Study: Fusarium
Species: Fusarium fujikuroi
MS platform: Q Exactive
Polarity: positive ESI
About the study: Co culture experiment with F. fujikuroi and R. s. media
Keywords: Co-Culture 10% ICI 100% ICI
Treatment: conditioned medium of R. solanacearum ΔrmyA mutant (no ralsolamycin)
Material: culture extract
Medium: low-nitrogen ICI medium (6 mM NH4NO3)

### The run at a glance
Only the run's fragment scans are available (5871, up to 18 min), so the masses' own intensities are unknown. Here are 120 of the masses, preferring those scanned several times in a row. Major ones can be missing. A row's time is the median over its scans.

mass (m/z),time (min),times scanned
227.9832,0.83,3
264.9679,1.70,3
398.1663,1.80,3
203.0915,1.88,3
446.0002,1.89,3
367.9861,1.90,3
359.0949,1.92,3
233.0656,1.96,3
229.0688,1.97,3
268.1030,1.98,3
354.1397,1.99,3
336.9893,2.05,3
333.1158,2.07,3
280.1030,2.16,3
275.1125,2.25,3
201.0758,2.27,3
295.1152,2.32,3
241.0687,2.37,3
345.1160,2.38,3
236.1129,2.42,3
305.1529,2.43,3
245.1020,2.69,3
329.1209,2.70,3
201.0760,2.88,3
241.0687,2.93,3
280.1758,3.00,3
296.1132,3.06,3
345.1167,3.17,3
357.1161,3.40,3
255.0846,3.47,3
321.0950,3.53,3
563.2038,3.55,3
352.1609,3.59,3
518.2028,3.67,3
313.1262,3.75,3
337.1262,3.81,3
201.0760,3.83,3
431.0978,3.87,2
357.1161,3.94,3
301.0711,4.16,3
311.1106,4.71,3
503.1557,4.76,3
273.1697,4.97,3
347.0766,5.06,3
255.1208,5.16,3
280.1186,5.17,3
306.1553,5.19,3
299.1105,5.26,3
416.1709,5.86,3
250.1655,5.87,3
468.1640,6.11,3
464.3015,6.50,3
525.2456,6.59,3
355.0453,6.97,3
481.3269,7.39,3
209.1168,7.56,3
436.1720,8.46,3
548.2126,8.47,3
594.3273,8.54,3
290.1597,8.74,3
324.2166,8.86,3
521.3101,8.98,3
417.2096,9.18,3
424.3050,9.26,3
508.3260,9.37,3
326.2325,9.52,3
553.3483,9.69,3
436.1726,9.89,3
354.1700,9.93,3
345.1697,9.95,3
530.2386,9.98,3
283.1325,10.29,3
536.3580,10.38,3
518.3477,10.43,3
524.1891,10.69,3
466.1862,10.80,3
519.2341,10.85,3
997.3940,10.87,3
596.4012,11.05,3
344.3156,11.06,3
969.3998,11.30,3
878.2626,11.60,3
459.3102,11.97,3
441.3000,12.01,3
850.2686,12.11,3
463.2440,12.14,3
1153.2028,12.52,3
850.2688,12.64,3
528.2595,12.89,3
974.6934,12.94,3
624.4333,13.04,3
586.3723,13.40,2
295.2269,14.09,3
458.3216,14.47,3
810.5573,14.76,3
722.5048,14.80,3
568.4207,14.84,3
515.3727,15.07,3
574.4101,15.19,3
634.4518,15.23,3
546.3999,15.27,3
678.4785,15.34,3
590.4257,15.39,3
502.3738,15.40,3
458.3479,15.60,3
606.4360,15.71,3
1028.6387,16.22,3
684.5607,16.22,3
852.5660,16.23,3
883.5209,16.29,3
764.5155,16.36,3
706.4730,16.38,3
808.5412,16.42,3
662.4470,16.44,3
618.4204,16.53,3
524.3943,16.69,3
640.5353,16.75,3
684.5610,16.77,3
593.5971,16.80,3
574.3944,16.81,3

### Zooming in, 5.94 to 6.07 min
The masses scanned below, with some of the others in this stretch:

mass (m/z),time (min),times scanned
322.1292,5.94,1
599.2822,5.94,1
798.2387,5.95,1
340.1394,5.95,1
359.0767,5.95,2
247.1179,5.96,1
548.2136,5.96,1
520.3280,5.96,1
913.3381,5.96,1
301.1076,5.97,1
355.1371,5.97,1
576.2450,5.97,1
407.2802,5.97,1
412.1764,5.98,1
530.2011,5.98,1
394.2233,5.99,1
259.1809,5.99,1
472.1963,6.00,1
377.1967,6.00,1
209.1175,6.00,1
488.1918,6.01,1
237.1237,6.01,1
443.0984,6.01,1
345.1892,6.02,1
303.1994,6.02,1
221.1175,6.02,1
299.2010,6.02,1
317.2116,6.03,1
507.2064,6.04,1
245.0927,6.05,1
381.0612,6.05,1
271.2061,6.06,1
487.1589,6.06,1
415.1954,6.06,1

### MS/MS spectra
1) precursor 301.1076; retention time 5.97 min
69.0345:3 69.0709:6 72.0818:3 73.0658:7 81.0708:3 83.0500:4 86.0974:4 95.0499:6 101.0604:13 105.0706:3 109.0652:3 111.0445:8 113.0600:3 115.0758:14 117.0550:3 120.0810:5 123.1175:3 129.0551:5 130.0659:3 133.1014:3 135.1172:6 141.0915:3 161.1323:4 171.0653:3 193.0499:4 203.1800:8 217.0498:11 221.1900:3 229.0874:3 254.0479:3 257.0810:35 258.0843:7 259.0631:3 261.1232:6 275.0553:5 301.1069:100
Formula only (level 4): C17H16O5, [M+H]+.
Peaks:
- 69.0345 C4H5O+
- 69.0709 C5H9+
- 73.0658 C4H9O+
- 81.0708 C6H9+
- 83.0500 C5H7O+
- 95.0499 C6H7O+
- 101.0604 C5H9O2+
- 105.0706 C8H9+
- 109.0652 C7H9O+
- 111.0445 C6H7O2+
- 113.0600 C6H9O2+
- 115.0758 C6H11O2+
- 117.0550 C5H9O3+
- 129.0551 C6H9O3+
- 133.1014 C10H13+
- 171.0653 C8H11O4+
- 193.0499 C10H9O4+
- 217.0498 C12H9O4+ loss of C5H8O
- 229.0874 C14H13O3+ loss of C3H4O2
- 257.0810 C15H13O4+ loss of C2H4O
- 301.1069 C17H17O5+ precursor

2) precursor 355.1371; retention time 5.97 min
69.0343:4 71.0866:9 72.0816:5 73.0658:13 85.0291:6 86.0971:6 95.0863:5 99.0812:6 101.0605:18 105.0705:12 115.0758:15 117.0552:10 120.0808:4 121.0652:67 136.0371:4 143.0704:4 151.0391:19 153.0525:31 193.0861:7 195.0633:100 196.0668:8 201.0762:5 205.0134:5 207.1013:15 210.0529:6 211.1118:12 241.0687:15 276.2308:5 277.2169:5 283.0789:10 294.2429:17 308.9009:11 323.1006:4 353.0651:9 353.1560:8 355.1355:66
Low-mass fragments fit 121.0652 C8H9O+, 117.0552 C5H9O3+, 115.0758 C6H11O2+, 105.0705 C8H9+, 101.0605 C5H9O2+, 99.0812 C6H11O+, 86.0971 C5H12N+, 85.0291 C4H5O2+, 73.0658 C4H9O+, 72.0816 C4H10N+. Formula candidates: C15H24NaO8+, score 0.08. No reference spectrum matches.

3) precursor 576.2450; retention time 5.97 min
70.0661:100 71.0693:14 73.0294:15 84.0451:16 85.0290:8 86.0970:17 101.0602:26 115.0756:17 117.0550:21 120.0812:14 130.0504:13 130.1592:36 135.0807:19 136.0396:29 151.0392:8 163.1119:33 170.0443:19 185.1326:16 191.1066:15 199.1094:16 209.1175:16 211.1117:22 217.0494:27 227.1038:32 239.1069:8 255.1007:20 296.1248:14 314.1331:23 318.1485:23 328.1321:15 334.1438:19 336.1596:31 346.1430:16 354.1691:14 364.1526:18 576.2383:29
Low-mass fragments fit 130.1592 C8H20N+, 130.0504 C5H8NO3+, 120.0812 C8H10N+, 117.0550 C5H9O3+, 115.0756 C6H11O2+, 101.0602 C5H9O2+, 86.0970 C5H12N+, 85.0290 C4H5O2+, 84.0451 C4H6NO+, 73.0294 C3H5O2+, 70.0661 C4H8N+. Commonly read as 86.0970 (leucine or isoleucine immonium), 84.0451 (glutamate or glutamine fragment), 70.0661 (proline immonium), though other structures fit. No confident formula. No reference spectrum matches.

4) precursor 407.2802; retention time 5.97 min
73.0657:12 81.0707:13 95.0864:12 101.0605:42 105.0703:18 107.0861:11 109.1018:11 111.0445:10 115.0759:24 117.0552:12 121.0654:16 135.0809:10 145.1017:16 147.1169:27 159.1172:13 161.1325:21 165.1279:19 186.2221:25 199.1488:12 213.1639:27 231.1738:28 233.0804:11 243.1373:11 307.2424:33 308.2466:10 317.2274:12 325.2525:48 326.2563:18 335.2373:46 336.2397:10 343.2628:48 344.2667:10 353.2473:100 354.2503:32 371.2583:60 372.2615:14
C24H38O5, [M+H]+: 3-alpha-7-beta-12-keto or an isomer (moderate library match). CC(CCC(=O)O)C1CCC2C3C(O)CC4CC(O)CCC4(C)C3CC(=O)C12C.
Peaks:
- 105.0703 C8H9+
- 107.0861 C8H11+
- 109.1018 C8H13+
- 145.1017 C11H13+
- 147.1169 C11H15+
- 159.1172 C12H15+
- 161.1325 C12H17+
- 199.1488 C15H19+
- 213.1639 C16H21+
- 307.2424 C23H31+
- 317.2274 C24H29+
- 325.2525 C23H33O+
- 335.2373 C24H31O+
- 343.2628 C23H35O2+ loss of CH2O2 + H2O
- 353.2473 C24H33O2+ loss of 3 H2O
- 371.2583 C24H35O3+ loss of 2 H2O

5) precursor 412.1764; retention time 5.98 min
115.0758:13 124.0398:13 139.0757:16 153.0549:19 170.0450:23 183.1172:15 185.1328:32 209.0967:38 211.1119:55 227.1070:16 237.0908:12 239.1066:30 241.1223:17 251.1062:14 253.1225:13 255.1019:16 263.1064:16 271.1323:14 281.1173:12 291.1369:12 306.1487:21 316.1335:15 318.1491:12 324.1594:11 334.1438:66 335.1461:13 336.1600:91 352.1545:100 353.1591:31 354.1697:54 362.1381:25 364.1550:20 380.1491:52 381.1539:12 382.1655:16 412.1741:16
Reads as metal adduct ion.

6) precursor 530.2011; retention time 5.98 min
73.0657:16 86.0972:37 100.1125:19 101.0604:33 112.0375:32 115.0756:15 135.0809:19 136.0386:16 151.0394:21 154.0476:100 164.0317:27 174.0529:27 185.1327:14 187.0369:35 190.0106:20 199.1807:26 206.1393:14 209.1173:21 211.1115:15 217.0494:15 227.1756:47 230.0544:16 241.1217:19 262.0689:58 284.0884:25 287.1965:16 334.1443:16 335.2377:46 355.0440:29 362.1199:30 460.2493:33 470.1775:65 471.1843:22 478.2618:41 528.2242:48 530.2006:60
Low-mass fragments fit 135.0809 C9H11O+, 115.0756 C6H11O2+, 101.0604 C5H9O2+, 100.1125 C6H14N+, 86.0972 C5H12N+, 73.0657 C4H9O+. Commonly read as 86.0972 (leucine or isoleucine immonium), though other structures fit. No confident formula. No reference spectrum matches.

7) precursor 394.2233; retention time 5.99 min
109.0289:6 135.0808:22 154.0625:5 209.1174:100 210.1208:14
[M+NH4]+ of C21H28O6, probably Bisphenol A bis(2,3-dihydroxypropyl) ether, CC(C)(c1ccc(OCC(O)CO)cc1)c1ccc(OCC(O)CO)cc1.
Peaks:
- 109.0289 C6H5O2+
- 135.0808 C9H11O+
- 209.1174 C12H17O3+
Chance of each structure for C21H28O6 [M+NH4]+:
- Bisphenol A bis(2,3-dihydroxypropyl) ether, CC(C)(c1ccc(OCC(O)CO)cc1)c1ccc(OCC(O)CO)cc1 (0.89)
- something else (0.11)

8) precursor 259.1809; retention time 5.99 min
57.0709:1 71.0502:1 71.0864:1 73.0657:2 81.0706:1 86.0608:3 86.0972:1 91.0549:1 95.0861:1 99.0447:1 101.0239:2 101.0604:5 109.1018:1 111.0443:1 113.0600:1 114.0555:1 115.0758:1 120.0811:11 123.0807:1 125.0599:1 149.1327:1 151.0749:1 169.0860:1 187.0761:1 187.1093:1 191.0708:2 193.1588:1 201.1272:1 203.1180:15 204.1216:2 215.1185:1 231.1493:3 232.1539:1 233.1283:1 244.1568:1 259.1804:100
Mass differences fit C4H8 to 203.1180. Low-mass fragments fit 120.0811 C8H10N+, 95.0861 C7H11+, 91.0549 C7H7+, 86.0972 C5H12N+, 86.0608 C4H8NO+, 73.0657 C4H9O+. Commonly read as 120.0811 (phenylalanine immonium), though other structures fit. No confident formula. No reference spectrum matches.

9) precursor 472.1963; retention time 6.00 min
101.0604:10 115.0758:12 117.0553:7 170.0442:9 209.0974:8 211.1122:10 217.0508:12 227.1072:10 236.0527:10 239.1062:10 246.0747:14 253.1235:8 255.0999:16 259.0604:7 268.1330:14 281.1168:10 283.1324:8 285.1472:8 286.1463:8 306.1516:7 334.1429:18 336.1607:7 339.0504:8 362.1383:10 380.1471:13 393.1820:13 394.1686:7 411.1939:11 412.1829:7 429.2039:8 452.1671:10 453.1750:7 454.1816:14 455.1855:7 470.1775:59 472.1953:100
Low-mass fragments fit 117.0553 C5H9O3+, 115.0758 C6H11O2+, 101.0604 C5H9O2+. No confident formula. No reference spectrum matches.

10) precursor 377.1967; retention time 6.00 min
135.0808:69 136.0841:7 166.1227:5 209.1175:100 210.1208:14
Comes out with scan 7, and together they fit one molecule, C21H28O6, as [M+NH4]+ there and [M+H]+ here. [M+H]+ of C21H28O6, probably Bisphenol A bis(2,3-dihydroxypropyl) ether, CC(C)(c1ccc(OCC(O)CO)cc1)c1ccc(OCC(O)CO)cc1.
Peaks:
- 135.0808 C9H11O+
- 209.1175 C12H17O3+
Chance of each structure for C21H28O6 [M+H]+:
- Bisphenol A bis(2,3-dihydroxypropyl) ether, CC(C)(c1ccc(OCC(O)CO)cc1)c1ccc(OCC(O)CO)cc1 (0.84)
- something else (0.16)

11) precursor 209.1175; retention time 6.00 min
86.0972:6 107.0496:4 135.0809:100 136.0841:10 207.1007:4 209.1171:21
Ion formula C12H17O3+; adduct and structure open.
Peaks:
- 107.0496 C7H7O+
- 135.0809 C9H11O+ loss of C3H6O2
- 209.1171 C12H17O3+ precursor

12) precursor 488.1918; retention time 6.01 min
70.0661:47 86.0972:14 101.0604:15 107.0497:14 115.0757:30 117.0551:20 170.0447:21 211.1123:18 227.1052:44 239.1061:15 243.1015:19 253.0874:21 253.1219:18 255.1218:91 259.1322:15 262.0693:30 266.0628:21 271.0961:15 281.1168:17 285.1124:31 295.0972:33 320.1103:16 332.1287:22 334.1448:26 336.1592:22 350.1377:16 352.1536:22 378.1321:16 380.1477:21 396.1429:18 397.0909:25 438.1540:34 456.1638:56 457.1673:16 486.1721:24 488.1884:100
Mass differences fit C8H13NO5 to 285.1124. Low-mass fragments fit 117.0551 C5H9O3+, 115.0757 C6H11O2+, 107.0497 C7H7O+, 101.0604 C5H9O2+, 86.0972 C5H12N+, 70.0661 C4H8N+. Commonly read as 86.0972 (leucine or isoleucine immonium), 70.0661 (proline immonium), though other structures fit. No confident formula. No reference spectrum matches.

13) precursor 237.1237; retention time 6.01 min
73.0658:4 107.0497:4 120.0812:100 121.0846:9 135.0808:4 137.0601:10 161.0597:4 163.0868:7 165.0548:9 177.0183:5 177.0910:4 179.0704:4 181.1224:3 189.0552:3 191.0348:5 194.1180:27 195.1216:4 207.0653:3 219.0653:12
Ion C12H17N2O3+, likely [M+H]+ of C12H16N2O3; structure open.
Peaks:
- 73.0658 C4H9O+
- 107.0497 C7H7O+
- 120.0812 C8H10N+
- 135.0808 C9H11O+
- 137.0601 C8H9O2+
- 163.0868 C9H11N2O+ loss of C3H6O2
- 165.0548 C9H9O3+ loss of C3H8N2
- 194.1180 C11H16NO2+ loss of HNCO

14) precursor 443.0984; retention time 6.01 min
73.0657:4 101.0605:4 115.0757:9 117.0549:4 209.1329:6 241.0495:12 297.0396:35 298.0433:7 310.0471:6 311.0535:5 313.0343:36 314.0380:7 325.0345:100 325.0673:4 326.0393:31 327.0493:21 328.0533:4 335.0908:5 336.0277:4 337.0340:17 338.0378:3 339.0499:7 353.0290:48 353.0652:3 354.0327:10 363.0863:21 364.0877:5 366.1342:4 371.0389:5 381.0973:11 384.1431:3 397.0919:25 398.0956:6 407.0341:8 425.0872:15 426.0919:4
Low-mass fragments fit 115.0757 C6H11O2+. Formula candidates: C20H19ClF3N2O4+, score 0.25; C24H16FN4O2S+, score 0.24; C14H23N2O12S+, score 0.19. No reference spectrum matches.

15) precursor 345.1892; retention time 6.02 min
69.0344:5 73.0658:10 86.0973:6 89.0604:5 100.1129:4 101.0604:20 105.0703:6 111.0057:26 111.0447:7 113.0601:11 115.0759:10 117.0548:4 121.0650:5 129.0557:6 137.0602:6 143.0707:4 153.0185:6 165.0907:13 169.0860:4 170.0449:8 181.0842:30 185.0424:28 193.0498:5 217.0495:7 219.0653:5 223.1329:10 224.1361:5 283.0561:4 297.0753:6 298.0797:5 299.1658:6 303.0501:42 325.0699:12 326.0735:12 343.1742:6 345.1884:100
Low-mass fragments fit 143.0707 C7H11O3+, 129.0557 C6H9O3+, 117.0548 C5H9O3+, 115.0759 C6H11O2+, 113.0601 C6H9O2+, 111.0447 C6H7O2+, 105.0703 C8H9+, 101.0604 C5H9O2+, 100.1129 C6H14N+, 89.0604 C4H9O2+, 86.0973 C5H12N+, 73.0658 C4H9O+, 69.0344 C4H5O+. No confident formula. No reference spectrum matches.

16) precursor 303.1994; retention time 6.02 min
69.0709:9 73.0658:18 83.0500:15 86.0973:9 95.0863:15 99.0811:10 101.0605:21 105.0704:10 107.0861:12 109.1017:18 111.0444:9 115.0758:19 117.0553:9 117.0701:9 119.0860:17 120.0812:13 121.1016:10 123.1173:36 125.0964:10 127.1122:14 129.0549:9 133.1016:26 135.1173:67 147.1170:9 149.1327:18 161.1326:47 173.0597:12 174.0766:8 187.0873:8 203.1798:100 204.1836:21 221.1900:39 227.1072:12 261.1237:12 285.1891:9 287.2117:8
Low-mass fragments fit 127.1122 C8H15O+, 125.0964 C8H13O+, 123.1173 C9H15+, 117.0553 C5H9O3+, 115.0758 C6H11O2+, 109.1017 C8H13+, 101.0605 C5H9O2+, 99.0811 C6H11O+, 95.0863 C7H11+, 86.0973 C5H12N+, 83.0500 C5H7O+, 73.0658 C4H9O+. Formula candidates: C16H31O3S+, score 0.21. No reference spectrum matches.

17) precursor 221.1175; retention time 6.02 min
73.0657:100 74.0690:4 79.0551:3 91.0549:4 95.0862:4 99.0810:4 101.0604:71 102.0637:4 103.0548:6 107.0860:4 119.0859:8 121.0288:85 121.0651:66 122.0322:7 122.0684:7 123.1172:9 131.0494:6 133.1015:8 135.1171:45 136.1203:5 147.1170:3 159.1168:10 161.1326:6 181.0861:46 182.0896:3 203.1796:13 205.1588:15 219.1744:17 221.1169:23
Best ion formula, uncertain: C13H17O3+. The call may need more than this one scan.
Peaks:
- 73.0657 C4H9O+
- 101.0604 C5H9O2+
- 103.0548 C8H7+
- 119.0859 C9H11+
- 121.0288 C7H5O2+
- 121.0651 C8H9O+
- 123.1172 C9H15+ loss of C4H2O3
- 131.0494 C9H7O+ loss of C4H10O2
- 133.1015 C10H13+ loss of C3H4O3
- 135.1171 C10H15+ loss of C3H2O3
- 159.1168 C12H15+ loss of CH2O3
- 181.0861 C10H13O3+ loss of C3H4
- 221.1169 C13H17O3+ precursor

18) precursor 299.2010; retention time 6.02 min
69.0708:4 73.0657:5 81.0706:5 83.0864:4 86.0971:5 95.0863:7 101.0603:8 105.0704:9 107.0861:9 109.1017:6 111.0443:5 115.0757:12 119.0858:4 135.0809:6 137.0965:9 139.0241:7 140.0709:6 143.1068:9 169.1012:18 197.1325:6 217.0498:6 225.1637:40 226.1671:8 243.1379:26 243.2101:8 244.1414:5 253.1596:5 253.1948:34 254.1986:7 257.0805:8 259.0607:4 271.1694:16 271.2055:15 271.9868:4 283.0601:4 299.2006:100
Formula only (level 4): ion C20H27O2+; adduct uncertain.
Peaks:
- 69.0708 C5H9+
- 73.0657 C4H9O+
- 81.0706 C6H9+
- 83.0864 C6H11+
- 95.0863 C7H11+
- 101.0603 C5H9O2+
- 105.0704 C8H9+
- 107.0861 C8H11+
- 109.1017 C8H13+
- 111.0443 C6H7O2+
- 115.0757 C6H11O2+
- 119.0858 C9H11+
- 135.0809 C9H11O+
- 137.0965 C9H13O+
- 143.1068 C8H15O2+
- 169.1012 C13H13+
- 197.1325 C15H17+
- 225.1637 C17H21+ loss of C3H6O2
- 243.1379 C16H19O2+ loss of C4H8
- 253.1596 C18H21O+ loss of C2H6O
- 253.1948 C19H25+ loss of CH2O2
- 271.1694 C18H23O2+ loss of C2H4
- 271.2055 C19H27O+ loss of CO
- 299.2006 C20H27O2+ precursor

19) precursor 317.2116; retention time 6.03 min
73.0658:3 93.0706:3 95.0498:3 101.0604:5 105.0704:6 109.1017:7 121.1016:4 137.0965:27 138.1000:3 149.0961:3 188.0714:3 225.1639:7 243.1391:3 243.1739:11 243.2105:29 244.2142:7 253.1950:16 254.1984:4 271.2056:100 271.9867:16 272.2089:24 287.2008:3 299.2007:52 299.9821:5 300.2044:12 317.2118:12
Ion C20H29O3+, likely [M+H]+ of C20H28O3; structure open.
Peaks:
- 101.0604 C5H9O2+
- 105.0704 C8H9+
- 109.1017 C8H13+
- 121.1016 C9H13+
- 137.0965 C9H13O+
- 225.1639 C17H21+ loss of C3H8O3
- 253.1950 C19H25+ loss of CH2O2 + H2O
- 271.2056 C19H27O+ loss of CH2O2
- 299.2007 C20H27O2+ loss of H2O
- 317.2118 C20H29O3+ precursor

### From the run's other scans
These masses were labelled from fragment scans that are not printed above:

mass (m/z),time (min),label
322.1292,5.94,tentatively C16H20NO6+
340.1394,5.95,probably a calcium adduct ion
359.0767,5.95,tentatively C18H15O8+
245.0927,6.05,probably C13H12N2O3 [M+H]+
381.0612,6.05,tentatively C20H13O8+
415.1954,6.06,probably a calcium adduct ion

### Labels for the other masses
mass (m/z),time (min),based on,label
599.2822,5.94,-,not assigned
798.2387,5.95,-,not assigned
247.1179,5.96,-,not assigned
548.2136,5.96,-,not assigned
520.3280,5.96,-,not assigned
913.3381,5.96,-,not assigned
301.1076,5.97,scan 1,probably C17H16O5 [M+H]+
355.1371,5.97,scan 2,not assigned
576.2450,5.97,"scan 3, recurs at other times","not assigned (perhaps background, or a peak's tail)"
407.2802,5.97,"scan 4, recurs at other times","tentatively 3-alpha-7-beta-12-keto or an isomer, C24H38O5 [M+H]+ (perhaps background, or a peak's tail)"
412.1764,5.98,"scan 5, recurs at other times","probably a metal adduct ion (perhaps background, or a peak's tail)"
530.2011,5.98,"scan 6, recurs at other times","not assigned (perhaps background, or a peak's tail)"
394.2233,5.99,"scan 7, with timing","probably [M+NH4]+ of the molecule that gives 377.1967 (likely Bisphenol A bis(2,3-dihydroxypropyl) ether), usually a lab contaminant"
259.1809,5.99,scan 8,not assigned
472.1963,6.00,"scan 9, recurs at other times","not assigned (perhaps background, or a peak's tail)"
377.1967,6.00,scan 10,"likely Bisphenol A bis(2,3-dihydroxypropyl) ether, C21H28O6 [M+H]+, usually a lab contaminant"
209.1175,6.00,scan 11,C12H17O3+
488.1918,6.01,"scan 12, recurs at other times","not assigned (perhaps background, or a peak's tail)"
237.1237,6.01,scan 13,probably C12H16N2O3 [M+H]+
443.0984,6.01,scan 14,not assigned
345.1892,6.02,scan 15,not assigned
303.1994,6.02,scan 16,not assigned
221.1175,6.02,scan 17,tentatively C13H17O3+
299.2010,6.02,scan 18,C20H27O2+
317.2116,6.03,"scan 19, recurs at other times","probably C20H28O3 [M+H]+ (perhaps background, or a peak's tail)"
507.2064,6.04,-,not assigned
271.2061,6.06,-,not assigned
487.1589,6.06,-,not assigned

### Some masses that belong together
- At 6.00 min, 2 masses probably come from one molecule, likely Bisphenol A bis(2,3-dihydroxypropyl) ether (C21H28O6), usually a lab contaminant: 377.1967 [M+H]+ and 394.2233 [M+NH4]+.